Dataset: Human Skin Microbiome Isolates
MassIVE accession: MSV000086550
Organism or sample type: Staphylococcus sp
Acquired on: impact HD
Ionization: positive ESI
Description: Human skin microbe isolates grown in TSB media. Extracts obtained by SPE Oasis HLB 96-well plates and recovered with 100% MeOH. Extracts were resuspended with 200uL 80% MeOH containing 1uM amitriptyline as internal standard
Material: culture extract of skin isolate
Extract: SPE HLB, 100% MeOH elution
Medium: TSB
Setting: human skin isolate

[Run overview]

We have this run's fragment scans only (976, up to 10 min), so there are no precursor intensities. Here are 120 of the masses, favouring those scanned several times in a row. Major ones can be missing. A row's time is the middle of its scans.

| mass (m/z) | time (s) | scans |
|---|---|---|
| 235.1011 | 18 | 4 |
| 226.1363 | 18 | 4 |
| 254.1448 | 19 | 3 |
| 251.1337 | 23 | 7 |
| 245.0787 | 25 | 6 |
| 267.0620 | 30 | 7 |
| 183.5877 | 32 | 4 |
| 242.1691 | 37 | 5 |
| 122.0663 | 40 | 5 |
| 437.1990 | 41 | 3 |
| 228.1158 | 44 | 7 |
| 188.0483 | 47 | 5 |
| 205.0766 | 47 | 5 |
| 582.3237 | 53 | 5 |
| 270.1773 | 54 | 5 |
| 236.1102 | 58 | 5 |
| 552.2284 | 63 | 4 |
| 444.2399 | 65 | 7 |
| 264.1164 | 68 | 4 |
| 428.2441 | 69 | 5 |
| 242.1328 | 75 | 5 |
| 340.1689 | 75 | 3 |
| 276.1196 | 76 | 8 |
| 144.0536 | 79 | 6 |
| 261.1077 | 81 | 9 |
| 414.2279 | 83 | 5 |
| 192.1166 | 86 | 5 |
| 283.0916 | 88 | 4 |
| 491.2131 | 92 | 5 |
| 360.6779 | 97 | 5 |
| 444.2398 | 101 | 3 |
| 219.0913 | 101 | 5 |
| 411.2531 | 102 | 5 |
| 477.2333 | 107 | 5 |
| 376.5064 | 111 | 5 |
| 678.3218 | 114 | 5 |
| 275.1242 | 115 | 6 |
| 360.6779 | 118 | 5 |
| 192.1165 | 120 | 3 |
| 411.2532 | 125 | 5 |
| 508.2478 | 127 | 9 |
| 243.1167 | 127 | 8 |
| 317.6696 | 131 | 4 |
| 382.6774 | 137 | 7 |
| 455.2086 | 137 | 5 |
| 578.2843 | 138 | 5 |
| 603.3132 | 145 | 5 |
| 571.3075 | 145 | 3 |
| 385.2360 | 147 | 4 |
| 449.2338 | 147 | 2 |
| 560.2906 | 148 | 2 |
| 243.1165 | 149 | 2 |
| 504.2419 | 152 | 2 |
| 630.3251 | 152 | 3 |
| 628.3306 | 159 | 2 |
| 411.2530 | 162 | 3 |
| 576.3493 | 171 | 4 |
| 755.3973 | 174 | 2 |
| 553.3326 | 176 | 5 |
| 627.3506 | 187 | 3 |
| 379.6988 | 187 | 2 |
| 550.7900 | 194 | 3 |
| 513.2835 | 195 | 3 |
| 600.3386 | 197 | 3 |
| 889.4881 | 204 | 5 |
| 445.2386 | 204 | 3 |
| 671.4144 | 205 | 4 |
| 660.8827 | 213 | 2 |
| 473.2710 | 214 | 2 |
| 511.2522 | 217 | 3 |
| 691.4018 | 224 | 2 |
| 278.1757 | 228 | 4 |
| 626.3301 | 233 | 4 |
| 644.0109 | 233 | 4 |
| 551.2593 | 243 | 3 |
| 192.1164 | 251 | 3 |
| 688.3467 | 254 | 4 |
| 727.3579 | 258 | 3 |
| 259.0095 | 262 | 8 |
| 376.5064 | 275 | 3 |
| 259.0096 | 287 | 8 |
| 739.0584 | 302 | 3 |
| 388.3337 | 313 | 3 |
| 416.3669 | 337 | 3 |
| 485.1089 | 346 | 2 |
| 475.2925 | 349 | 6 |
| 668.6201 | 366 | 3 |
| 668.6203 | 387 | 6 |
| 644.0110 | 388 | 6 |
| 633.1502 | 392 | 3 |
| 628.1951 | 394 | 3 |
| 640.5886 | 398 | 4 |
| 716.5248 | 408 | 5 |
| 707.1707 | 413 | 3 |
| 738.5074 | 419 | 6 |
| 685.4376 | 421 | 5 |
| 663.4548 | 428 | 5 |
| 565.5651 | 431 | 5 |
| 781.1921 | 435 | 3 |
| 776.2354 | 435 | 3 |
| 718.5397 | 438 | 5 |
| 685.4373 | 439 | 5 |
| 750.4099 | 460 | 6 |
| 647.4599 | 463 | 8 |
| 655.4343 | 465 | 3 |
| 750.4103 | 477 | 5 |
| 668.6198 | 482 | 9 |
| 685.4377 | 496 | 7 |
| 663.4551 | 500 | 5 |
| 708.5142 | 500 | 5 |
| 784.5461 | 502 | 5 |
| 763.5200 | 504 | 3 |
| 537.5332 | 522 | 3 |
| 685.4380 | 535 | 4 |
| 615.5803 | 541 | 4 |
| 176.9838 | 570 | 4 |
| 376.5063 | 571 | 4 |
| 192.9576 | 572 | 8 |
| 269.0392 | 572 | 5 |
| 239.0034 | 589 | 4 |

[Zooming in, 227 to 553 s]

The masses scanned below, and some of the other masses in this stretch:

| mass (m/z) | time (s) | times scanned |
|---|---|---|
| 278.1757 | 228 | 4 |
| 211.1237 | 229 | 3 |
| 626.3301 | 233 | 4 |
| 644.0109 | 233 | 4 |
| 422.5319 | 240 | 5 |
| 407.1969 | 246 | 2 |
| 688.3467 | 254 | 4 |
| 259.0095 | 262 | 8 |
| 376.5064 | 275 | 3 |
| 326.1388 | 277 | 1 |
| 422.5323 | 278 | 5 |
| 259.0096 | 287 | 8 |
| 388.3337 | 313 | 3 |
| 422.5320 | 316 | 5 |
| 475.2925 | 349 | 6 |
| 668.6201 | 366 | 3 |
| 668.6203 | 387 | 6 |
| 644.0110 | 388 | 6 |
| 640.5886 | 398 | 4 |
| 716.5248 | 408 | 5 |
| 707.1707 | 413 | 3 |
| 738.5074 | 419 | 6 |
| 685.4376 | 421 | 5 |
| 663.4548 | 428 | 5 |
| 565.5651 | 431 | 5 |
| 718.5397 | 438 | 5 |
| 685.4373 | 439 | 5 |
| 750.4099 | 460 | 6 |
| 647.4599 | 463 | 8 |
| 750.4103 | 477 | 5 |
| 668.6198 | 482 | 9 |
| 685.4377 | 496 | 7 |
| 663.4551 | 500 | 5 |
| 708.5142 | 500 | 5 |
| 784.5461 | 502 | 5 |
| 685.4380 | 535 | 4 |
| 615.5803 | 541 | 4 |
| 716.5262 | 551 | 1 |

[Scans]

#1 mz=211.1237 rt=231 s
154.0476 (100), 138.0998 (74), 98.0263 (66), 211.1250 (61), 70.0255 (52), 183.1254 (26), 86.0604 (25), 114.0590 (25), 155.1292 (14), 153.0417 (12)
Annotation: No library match. No confident formula.

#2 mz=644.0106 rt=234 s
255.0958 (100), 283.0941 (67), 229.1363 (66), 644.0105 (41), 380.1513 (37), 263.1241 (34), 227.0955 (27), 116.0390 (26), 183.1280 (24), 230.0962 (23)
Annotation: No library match. No confident formula.

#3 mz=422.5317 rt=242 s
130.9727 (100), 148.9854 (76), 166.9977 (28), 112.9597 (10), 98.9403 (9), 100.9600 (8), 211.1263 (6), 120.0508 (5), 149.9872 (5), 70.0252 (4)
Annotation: Reads as inorganic or metal-containing ion.

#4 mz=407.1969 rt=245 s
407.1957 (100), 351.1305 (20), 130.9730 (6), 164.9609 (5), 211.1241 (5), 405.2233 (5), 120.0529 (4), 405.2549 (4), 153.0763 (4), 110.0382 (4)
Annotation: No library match. No confident formula.

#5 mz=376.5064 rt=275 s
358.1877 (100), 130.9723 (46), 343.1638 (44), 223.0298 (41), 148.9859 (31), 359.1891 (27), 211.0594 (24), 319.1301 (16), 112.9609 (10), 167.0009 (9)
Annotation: Reads as inorganic or metal-containing ion. This scan alone may not settle the call.

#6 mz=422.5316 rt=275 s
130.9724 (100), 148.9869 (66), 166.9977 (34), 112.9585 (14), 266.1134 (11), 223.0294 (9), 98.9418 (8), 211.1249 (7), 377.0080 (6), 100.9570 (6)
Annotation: Reads as inorganic or metal-containing ion.

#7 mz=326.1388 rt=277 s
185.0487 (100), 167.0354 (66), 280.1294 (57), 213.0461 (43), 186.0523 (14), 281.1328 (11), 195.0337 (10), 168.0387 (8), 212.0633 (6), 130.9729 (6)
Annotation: Best ion formula, uncertain: C19H20NO4+.

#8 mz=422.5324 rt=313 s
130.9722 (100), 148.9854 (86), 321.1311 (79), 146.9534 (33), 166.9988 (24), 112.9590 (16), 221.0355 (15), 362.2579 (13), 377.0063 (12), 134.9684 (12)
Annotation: Reads as inorganic or metal-containing ion. This scan alone may not settle the call.

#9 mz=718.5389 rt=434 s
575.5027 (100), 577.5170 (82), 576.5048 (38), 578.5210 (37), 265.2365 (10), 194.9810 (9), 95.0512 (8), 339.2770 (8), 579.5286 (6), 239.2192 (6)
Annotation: phosphatidylethanolamine; PE 34:1; C39H76NO8P; [M+H]+. Sum composition; the individual chains are not resolved.
Fragment ions: 575.5027 C37H67O4+

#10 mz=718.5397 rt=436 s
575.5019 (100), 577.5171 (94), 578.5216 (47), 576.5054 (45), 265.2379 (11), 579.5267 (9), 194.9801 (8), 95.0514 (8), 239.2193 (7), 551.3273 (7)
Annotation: PE 34:1, C39H76NO8P, [M+H]+; phosphatidylethanolamine by its class-specific fragments.
Fragment ions: 577.5171 C37H69O4+ (loss of C2H8NO4P); 575.5019 C37H67O4+

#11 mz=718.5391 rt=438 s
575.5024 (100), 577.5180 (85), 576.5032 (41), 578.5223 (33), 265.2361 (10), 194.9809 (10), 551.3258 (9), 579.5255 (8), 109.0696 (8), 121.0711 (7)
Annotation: Lipid: PE 34:1 (C39H76NO8P, [M+H]+).
Fragment ions: 577.5180 C37H69O4+ (loss of C2H8NO4P); 575.5024 C37H67O4+

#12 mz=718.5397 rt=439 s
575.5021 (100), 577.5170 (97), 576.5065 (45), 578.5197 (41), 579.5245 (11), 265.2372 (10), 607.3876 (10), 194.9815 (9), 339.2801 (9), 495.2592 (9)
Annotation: Fragments are those of a phosphatidylethanolamine. Mass fits PE 34:1, C39H76NO8P, as [M+H]+. Sum composition; the individual chains are not resolved.
Fragment ions: 575.5021 C37H67O4+

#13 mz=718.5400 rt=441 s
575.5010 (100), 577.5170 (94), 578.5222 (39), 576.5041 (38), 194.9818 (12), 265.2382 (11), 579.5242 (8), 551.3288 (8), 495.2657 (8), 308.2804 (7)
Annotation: Level 3: PE 34:1 | C39H76NO8P | [M+H]+.

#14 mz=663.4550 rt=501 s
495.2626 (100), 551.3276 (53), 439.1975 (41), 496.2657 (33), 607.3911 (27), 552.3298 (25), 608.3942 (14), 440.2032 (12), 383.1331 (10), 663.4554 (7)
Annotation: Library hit: Tris(2,4-di-tert-butylphenyl)phosphate; C42H63O4P; [M+H]+; CC(C)(C)c1ccc(OP(=O)(Oc2ccc(C(C)(C)C)cc2C(C)(C)C)Oc2ccc(C(C)(C)C)cc2C(C)(C)C)c(C(C)(C)C)c1. Belongs to Organic acids and derivatives / Organic phosphoric acids and derivatives.
Fragment ions: 663.4554 C42H64O4P+ precursor; 607.3911 C38H56O4P+ (loss of C4H8); 551.3276 C34H48O4P+ (loss of C8H16)

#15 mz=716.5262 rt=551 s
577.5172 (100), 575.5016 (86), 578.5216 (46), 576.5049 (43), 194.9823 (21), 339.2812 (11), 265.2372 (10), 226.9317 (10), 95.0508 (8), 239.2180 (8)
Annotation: Level 3: PE 34:2 | C39H74NO8P | [M+H]+. Only the total of carbons and double bonds is known.
Fragment ions: 577.5172 C37H69O4+ (loss of C2H6NO4P); 575.5016 C37H67O4+ (loss of C2H8NO4P)

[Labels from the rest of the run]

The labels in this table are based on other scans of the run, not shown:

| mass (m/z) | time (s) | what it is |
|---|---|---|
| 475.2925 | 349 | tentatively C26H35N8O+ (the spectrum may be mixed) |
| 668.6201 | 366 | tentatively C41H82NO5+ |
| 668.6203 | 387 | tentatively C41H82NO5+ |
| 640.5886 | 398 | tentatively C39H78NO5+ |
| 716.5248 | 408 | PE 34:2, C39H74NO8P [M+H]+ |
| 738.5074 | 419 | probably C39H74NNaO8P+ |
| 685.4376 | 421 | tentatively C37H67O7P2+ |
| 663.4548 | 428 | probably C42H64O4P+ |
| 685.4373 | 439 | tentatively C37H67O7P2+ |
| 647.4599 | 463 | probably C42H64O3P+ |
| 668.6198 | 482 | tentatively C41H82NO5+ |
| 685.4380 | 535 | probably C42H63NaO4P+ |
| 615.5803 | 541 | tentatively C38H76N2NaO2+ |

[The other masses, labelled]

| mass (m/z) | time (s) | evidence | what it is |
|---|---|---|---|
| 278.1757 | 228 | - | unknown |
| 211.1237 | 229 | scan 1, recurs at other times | unknown (perhaps background, or a peak's tail) |
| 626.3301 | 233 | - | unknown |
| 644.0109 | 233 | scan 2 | unknown |
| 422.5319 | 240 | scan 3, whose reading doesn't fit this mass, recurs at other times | unknown (perhaps background, or a peak's tail) |
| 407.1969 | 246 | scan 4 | unknown |
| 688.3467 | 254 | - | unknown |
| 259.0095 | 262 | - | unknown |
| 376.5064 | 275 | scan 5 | probably an inorganic or metal-containing ion |
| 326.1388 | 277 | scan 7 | tentatively C19H20NO4+ |
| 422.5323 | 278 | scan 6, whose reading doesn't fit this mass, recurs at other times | unknown (perhaps background, or a peak's tail) |
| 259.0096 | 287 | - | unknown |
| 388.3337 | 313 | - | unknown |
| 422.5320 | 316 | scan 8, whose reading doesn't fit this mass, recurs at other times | unknown (perhaps background, or a peak's tail) |
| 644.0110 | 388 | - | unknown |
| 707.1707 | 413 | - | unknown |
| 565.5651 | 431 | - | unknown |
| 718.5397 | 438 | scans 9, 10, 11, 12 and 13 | PE 34:1, C39H76NO8P [M+H]+ |
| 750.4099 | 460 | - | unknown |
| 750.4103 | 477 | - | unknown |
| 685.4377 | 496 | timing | probably [M+Na]+ of the molecule that gives 663.4551 (putatively Tris(2,4-di-tert-butylphenyl)phosphate), usually a lab contaminant |
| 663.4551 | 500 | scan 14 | putatively Tris(2,4-di-tert-butylphenyl)phosphate, C42H63O4P [M+H]+, usually a lab contaminant |
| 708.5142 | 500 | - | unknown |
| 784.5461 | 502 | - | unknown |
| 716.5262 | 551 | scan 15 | PE 34:2, C39H74NO8P [M+H]+ |

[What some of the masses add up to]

- At 500 s, 2 masses probably come from one molecule, putatively Tris(2,4-di-tert-butylphenyl)phosphate (C42H63O4P), usually a lab contaminant: 663.4551 [M+H]+ and 685.4377 [M+Na]+.